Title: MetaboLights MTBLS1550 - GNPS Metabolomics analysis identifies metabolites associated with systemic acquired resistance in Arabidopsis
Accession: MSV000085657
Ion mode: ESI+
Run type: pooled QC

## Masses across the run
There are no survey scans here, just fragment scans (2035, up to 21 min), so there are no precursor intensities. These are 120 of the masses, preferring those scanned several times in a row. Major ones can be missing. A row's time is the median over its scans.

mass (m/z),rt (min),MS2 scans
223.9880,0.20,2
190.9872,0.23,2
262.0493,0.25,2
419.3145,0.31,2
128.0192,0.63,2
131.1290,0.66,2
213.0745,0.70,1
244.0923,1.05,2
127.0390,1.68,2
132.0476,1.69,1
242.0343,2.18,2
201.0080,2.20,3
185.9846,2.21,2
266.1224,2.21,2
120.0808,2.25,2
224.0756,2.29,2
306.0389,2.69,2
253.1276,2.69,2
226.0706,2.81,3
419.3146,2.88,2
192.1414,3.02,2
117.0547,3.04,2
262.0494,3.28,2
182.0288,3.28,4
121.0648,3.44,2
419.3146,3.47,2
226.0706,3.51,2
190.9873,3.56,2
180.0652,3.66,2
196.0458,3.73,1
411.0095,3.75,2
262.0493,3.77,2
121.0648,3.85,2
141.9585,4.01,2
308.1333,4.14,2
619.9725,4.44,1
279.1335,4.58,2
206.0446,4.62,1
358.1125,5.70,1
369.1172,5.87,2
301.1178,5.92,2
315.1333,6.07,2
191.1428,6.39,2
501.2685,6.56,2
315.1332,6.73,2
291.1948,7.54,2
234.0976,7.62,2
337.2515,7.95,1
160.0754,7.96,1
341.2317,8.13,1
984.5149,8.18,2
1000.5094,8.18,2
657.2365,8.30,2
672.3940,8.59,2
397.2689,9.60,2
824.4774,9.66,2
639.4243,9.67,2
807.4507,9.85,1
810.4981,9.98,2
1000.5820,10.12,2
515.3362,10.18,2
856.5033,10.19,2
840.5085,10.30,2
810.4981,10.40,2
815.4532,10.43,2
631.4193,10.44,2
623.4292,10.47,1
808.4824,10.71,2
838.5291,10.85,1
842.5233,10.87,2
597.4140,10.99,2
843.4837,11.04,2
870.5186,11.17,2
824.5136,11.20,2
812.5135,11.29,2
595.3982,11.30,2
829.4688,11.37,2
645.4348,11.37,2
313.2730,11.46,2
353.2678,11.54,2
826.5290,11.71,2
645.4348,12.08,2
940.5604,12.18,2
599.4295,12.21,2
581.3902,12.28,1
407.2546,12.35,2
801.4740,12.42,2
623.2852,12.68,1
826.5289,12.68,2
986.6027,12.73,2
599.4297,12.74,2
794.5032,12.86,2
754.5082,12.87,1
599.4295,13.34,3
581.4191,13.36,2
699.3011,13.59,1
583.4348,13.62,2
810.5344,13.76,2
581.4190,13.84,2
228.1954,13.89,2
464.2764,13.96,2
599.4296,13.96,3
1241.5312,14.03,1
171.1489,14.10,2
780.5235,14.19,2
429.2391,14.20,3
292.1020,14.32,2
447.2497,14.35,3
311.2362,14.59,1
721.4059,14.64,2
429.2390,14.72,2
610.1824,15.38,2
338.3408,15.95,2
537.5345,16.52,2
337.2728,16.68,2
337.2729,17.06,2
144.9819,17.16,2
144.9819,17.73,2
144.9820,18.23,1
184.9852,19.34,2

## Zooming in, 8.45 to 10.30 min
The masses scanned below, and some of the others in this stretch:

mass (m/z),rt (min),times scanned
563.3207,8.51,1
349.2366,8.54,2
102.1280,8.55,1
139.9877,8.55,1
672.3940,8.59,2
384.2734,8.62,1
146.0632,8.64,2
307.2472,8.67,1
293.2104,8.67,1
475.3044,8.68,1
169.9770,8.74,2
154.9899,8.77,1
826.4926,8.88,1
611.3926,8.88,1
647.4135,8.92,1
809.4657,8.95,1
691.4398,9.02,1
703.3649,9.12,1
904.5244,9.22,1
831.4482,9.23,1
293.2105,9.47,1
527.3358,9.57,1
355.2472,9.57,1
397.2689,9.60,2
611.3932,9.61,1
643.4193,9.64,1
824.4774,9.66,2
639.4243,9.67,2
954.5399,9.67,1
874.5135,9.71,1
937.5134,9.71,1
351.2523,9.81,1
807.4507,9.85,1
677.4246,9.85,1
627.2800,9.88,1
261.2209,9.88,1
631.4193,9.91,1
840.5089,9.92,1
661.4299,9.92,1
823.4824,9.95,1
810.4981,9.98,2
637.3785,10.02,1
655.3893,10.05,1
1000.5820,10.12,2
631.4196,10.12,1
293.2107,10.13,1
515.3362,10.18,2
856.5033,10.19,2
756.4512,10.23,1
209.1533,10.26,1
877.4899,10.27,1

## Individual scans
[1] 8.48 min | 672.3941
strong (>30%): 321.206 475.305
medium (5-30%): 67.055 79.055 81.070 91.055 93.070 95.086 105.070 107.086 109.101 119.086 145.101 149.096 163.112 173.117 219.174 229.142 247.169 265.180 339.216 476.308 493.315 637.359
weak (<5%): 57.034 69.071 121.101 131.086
Tentative composition C34H58NO12+.
Fragment ions: 637.359 C34H53O11+; 493.315 C28H45O7+; 475.305 C28H43O6+; 321.206 C19H29O4+; 265.180 C16H25O3+; 247.169 C16H23O2+; 219.174 C15H23O+; 173.117 C9H17O3+; 163.112 C11H15O+; 149.096 C10H13O+; 145.101 C11H13+; 131.086 C10H11+; 121.101 C9H13+; 119.086 C9H11+; 109.101 C8H13+; 107.086 C8H11+; 105.070 C8H9+; 95.086 C7H11+; 93.070 C7H9+; 91.055 C7H7+; 81.070 C6H9+; 79.055 C6H7+; 69.071 C5H9+; 67.055 C5H7+; 57.034 C3H5O+

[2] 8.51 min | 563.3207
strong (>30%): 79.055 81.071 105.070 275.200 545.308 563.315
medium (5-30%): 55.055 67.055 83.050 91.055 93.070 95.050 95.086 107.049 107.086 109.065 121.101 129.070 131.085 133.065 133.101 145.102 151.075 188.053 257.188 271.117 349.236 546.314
Small ions: 145.102 C11H13+, 133.101 C10H13+, 133.065 C9H9O+, 131.085 C10H11+, 129.070 C10H9+, 121.101 C9H13+, 109.065 C7H9O+, 107.086 C8H11+, 107.049 C7H7O+, 105.070 C8H9+, 95.086 C7H11+, 93.070 C7H9+, 91.055 C7H7+, 83.050 C5H7O+, 81.071 C6H9+, 79.055 C6H7+. Often a marker: 91.055 (benzyl or tropylium); isomers are possible. Formula: undetermined. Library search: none.

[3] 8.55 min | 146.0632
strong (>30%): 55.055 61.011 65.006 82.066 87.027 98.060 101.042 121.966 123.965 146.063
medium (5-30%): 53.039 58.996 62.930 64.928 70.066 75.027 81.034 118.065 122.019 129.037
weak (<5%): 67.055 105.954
Tentatively 5-methylsulfinylpentyl nitrile, C[S+]([O-])CCCCC#N (C6H11NOS, [M+H]+).
Fragment ions: 146.063 precursor; 129.037 C6H9OS+; 101.042 C5H9S+; 98.060 C5H8NO+; 87.027 C4H7S+; 82.066 C5H8N+; 81.034 C5H5O+; 75.027 C3H7S+; 70.066 C4H8N+; 67.055 C5H7+; 65.006 CH5OS+; 61.011 C2H5S+; 58.996 C2H3S+; 55.055 C4H7+; 53.039 C4H5+
Chance of each structure for C6H11NOS [M+H]+: 5-methylsulfinylpentyl nitrile, C[S+]([O-])CCCCC#N 0.54; none of these 0.46

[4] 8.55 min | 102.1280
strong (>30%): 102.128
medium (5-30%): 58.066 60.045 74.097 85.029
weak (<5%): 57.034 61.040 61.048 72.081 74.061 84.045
[M+H]+ of C6H15N, probably Triethylamine, CCN(CC)CC. Class: Organonitrogen compounds.
Fragment ions: 102.128 precursor; 74.097 C4H12N+; 72.081 C4H10N+; 58.066 C3H8N+
Chance of each structure for C6H15N [M+H]+: Triethylamine, CCN(CC)CC 0.81; none of these 0.19

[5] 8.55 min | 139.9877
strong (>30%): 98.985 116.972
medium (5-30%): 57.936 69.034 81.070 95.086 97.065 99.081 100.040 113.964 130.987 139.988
Formula: undetermined. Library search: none.

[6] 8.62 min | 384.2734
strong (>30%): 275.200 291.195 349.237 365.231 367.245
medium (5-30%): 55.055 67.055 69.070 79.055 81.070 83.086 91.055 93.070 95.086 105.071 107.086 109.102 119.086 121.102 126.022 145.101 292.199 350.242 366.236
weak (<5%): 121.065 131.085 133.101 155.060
C21H38NO5+; most likely C21H34O5 as [M+NH4]+. No structure assigned.
Fragment ions: 349.237 C21H33O4+; 291.195 C18H27O3+; 145.101 C11H13+; 133.101 C10H13+; 131.085 C10H11+; 121.102 C9H13+; 121.065 C8H9O+; 119.086 C9H11+; 109.102 C8H13+; 107.086 C8H11+; 105.071 C8H9+; 95.086 C7H11+; 93.070 C7H9+; 91.055 C7H7+; 83.086 C6H11+; 81.070 C6H9+; 79.055 C6H7+; 69.070 C5H9+; 67.055 C5H7+; 55.055 C4H7+

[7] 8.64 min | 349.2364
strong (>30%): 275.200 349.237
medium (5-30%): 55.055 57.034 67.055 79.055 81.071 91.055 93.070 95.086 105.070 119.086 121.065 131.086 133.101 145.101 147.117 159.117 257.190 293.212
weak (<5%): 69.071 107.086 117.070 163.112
Composition C21H33O4+; not identified further.
Fragment ions: 349.237 precursor; 293.212 C18H29O3+; 257.190 C18H25O+; 163.112 C11H15O+; 159.117 C12H15+; 147.117 C11H15+; 145.101 C11H13+; 133.101 C10H13+; 131.086 C10H11+; 121.065 C8H9O+; 119.086 C9H11+; 117.070 C9H9+; 107.086 C8H11+; 105.070 C8H9+; 95.086 C7H11+; 93.070 C7H9+; 91.055 C7H7+; 81.071 C6H9+; 79.055 C6H7+; 69.071 C5H9+; 67.055 C5H7+; 57.034 C3H5O+; 55.055 C4H7+
Chance of each structure for C21H34O5 [M+H-H2O]+: CCC=CCC1C(=O)C=CC1CCCCCCCC(=O)OCC(O)CO 0.21; none of these 0.79

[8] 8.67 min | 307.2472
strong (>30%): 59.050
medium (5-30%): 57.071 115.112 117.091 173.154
C16H35O5+; most likely C16H34O5 as [M+H]+. No structure assigned. Class: Organooxygen compounds.
Fragment ions: 173.154 C10H21O2+; 117.091 C6H13O2+; 115.112 C7H15O+; 59.050 C3H7O+; 57.071 C4H9+

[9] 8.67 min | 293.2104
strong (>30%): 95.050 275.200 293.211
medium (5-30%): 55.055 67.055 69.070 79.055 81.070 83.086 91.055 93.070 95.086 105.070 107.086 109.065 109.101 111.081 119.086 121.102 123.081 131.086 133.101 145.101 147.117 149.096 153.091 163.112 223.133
Composition C18H29O3+; not identified further.
Fragment ions: 293.211 precursor; 275.200 C18H27O2+; 223.133 C13H19O3+; 163.112 C11H15O+; 153.091 C9H13O2+; 149.096 C10H13O+; 147.117 C11H15+; 145.101 C11H13+; 133.101 C10H13+; 131.086 C10H11+; 123.081 C8H11O+; 121.102 C9H13+; 119.086 C9H11+; 111.081 C7H11O+; 109.101 C8H13+; 109.065 C7H9O+; 107.086 C8H11+; 105.070 C8H9+; 95.086 C7H11+; 95.050 C6H7O+; 93.070 C7H9+; 91.055 C7H7+; 83.086 C6H11+; 81.070 C6H9+; 79.055 C6H7+; 69.070 C5H9+; 67.055 C5H7+; 55.055 C4H7+

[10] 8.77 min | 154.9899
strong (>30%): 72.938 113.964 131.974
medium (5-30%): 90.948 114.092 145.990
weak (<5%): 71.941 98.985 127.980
Reads as inorganic or metal-containing ion.

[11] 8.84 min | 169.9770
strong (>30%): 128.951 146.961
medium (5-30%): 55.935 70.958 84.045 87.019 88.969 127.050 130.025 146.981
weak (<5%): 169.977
Reads as inorganic or metal-containing ion.

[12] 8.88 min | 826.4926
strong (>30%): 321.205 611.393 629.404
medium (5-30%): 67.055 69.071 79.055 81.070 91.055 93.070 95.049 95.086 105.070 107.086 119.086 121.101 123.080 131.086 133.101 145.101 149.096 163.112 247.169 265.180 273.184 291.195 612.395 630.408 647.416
C43H72NO14+; most likely C43H68O14 as [M+NH4]+. No structure assigned.

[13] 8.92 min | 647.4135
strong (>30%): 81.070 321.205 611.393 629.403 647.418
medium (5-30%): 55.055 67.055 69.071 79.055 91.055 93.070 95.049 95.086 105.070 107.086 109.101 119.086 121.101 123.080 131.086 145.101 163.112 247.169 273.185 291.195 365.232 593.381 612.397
Tentative composition C37H59O9+.
Fragment ions: 647.418 precursor; 611.393 C37H55O7+; 365.232 C21H33O5+; 273.185 C18H25O2+; 247.169 C16H23O2+; 163.112 C11H15O+; 145.101 C11H13+; 131.086 C10H11+; 123.080 C8H11O+; 121.101 C9H13+; 119.086 C9H11+; 109.101 C8H13+; 107.086 C8H11+; 105.070 C8H9+; 95.086 C7H11+; 95.049 C6H7O+; 93.070 C7H9+; 91.055 C7H7+; 81.070 C6H9+; 79.055 C6H7+; 69.071 C5H9+; 67.055 C5H7+; 55.055 C4H7+

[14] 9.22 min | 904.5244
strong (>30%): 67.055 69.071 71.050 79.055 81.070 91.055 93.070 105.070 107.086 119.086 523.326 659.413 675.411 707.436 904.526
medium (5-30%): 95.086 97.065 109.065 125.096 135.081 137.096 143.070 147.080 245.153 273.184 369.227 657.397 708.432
Tentative composition C45H78NO17+.
Fragment ions: 904.526 precursor; 708.432 C38H62NO11+; 707.436 C39H63O11+; 523.326 C29H47O8+; 369.227 C20H33O6+; 245.153 C16H21O2+; 147.080 C10H11O+; 143.070 C7H11O3+; 137.096 C9H13O+; 135.081 C9H11O+; 125.096 C8H13O+; 119.086 C9H11+; 109.065 C7H9O+; 107.086 C8H11+; 105.070 C8H9+; 97.065 C6H9O+; 95.086 C7H11+; 93.070 C7H9+; 91.055 C7H7+; 81.070 C6H9+; 79.055 C6H7+; 71.050 C4H7O+; 69.071 C5H9+; 67.055 C5H7+

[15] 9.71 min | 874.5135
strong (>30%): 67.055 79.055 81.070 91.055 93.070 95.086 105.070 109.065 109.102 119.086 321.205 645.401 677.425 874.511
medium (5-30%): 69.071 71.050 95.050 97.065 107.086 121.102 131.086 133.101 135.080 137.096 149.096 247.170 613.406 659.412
Small ions: 149.096 C10H13O+, 137.096 C9H13O+, 135.080 C9H11O+, 133.101 C10H13+, 131.086 C10H11+, 121.102 C9H13+, 119.086 C9H11+, 109.102 C8H13+, 109.065 C7H9O+, 107.086 C8H11+, 105.070 C8H9+, 97.065 C6H9O+, 95.086 C7H11+, 95.050 C6H7O+, 93.070 C7H9+, 91.055 C7H7+, 81.070 C6H9+, 79.055 C6H7+, 69.071 C5H9+, 67.055 C5H7+. Often a marker: 91.055 (benzyl or tropylium); isomers are possible. Formula: undetermined. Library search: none.

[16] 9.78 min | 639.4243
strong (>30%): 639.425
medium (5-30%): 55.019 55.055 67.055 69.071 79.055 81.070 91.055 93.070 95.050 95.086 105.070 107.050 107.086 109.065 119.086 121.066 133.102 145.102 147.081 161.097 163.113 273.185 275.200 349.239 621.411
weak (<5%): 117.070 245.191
Tentative composition C39H59O7+.
Fragment ions: 639.425 precursor; 349.239 C21H33O4+; 273.185 C18H25O2+; 245.191 C17H25O+; 163.113 C11H15O+; 161.097 C11H13O+; 147.081 C10H11O+; 145.102 C11H13+; 133.102 C10H13+; 121.066 C8H9O+; 119.086 C9H11+; 117.070 C9H9+; 109.065 C7H9O+; 107.086 C8H11+; 107.050 C7H7O+; 105.070 C8H9+; 95.086 C7H11+; 95.050 C6H7O+; 93.070 C7H9+; 91.055 C7H7+; 81.070 C6H9+; 79.055 C6H7+; 69.071 C5H9+; 67.055 C5H7+; 55.055 C4H7+; 55.019 C3H3O+

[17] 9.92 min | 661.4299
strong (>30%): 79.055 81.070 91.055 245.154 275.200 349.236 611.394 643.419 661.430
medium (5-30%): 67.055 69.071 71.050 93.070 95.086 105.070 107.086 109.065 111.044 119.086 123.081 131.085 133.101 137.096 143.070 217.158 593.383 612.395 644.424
Composition C38H61O9+; not identified further.
Fragment ions: 661.430 precursor; 611.394 C37H55O7+; 593.383 C37H53O6+; 245.154 C16H21O2+; 217.158 C15H21O+; 143.070 C7H11O3+; 137.096 C9H13O+; 133.101 C10H13+; 131.085 C10H11+; 123.081 C8H11O+; 119.086 C9H11+; 111.044 C6H7O2+; 109.065 C7H9O+; 107.086 C8H11+; 105.070 C8H9+; 95.086 C7H11+; 93.070 C7H9+; 91.055 C7H7+; 81.070 C6H9+; 79.055 C6H7+; 71.050 C4H7O+; 69.071 C5H9+; 67.055 C5H7+
Chance of each structure for C38H60O9 [M+H]+: Saccharolidin A, CCCCCC1OCOC2(C)C=C(C)C=CC(=O)OC(C(C)C(O)C(C)C(=O)C=CC(C)C(C)O)C(OC)C=CC=C(C)CC1C2O 0.11; none of these 0.89

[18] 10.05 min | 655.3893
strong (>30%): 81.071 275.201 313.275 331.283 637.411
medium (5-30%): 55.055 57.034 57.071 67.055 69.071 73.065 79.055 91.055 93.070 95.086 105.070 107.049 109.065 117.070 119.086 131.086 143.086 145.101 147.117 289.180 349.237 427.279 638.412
Tentative composition C31H59O14+. Another ion of the same compound would help confirm this.
Fragment ions: 349.237 C21H33O4+; 313.275 C19H37O3+; 289.180 C18H25O3+; 275.201 C18H27O2+; 147.117 C11H15+; 145.101 C11H13+; 143.086 C11H11+; 131.086 C10H11+; 119.086 C9H11+; 117.070 C9H9+; 109.065 C7H9O+; 107.049 C7H7O+; 105.070 C8H9+; 95.086 C7H11+; 93.070 C7H9+; 91.055 C7H7+; 81.071 C6H9+; 79.055 C6H7+; 73.065 C4H9O+; 69.071 C5H9+; 67.055 C5H7+; 57.071 C4H9+; 57.034 C3H5O+; 55.055 C4H7+

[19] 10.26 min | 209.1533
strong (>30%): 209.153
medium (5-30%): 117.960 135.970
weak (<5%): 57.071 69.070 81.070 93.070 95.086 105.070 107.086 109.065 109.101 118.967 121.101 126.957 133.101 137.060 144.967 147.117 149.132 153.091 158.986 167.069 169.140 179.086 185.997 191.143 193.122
C13H21O2+; most likely C13H20O2 as [M+H]+. No structure assigned.

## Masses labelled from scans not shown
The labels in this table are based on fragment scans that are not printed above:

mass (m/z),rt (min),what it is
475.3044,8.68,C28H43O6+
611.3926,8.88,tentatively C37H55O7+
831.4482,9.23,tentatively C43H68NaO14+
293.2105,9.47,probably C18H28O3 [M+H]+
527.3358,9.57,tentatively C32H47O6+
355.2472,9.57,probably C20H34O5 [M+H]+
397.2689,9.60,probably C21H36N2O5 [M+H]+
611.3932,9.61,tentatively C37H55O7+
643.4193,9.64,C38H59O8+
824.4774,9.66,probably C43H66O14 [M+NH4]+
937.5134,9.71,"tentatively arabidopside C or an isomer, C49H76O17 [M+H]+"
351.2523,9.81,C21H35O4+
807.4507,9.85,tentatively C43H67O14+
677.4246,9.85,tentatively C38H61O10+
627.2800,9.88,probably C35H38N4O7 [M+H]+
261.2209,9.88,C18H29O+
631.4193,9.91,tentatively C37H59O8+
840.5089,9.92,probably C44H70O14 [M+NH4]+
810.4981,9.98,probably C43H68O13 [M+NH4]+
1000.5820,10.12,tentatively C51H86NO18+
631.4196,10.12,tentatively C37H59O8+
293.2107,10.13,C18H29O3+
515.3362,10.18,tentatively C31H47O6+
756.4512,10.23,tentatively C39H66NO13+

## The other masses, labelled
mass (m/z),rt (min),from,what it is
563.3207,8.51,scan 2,unknown
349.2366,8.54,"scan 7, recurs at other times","C21H33O4+ (perhaps background, or a peak's tail)"
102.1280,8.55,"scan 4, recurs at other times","likely Triethylamine, C6H15N [M+H]+, usually a lab contaminant (perhaps background, or a peak's tail)"
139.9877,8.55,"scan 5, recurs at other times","unknown (perhaps background, or a peak's tail)"
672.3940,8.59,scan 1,tentatively C34H58NO12+
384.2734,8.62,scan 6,probably C21H34O5 [M+NH4]+
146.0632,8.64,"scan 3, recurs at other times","tentatively 5-methylsulfinylpentyl nitrile, C6H11NOS [M+H]+ (perhaps background, or a peak's tail)"
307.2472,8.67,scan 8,probably C16H34O5 [M+H]+
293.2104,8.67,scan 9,C18H29O3+
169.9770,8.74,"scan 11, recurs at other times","probably an inorganic or metal-containing ion (perhaps background, or a peak's tail)"
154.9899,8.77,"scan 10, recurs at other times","probably an inorganic or metal-containing ion (perhaps background, or a peak's tail)"
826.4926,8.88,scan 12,probably C43H68O14 [M+NH4]+
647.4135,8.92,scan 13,tentatively C37H59O9+
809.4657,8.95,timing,probably [M+H]+ of the molecule that gives 826.4926 (C43H68O14)
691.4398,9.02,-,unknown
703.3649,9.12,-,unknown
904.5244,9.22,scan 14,tentatively C45H78NO17+
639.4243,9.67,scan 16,tentatively C39H59O7+
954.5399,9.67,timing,probably [M+NH4]+ of the molecule that gives 937.5134 (tentatively arabidopside C or an isomer)
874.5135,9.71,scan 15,unknown
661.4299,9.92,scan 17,C38H61O9+
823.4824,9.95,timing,probably [M+H]+ of the molecule that gives 840.5089 (C44H70O14)
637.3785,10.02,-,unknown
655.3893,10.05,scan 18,tentatively C31H59O14+
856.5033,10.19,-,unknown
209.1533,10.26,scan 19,probably C13H20O2 [M+H]+
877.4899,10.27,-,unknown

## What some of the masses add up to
- At 8.88 min, 2 masses probably come from one molecule, C43H68O14: 826.4926 [M+NH4]+ and 809.4657 [M+H]+.
- At 9.71 min, 2 masses probably come from one molecule, tentatively arabidopside C or an isomer (C49H76O17): 937.5134 [M+H]+ and 954.5399 [M+NH4]+.
- At 9.92 min, 2 masses probably come from one molecule, C44H70O14: 840.5089 [M+NH4]+ and 823.4824 [M+H]+.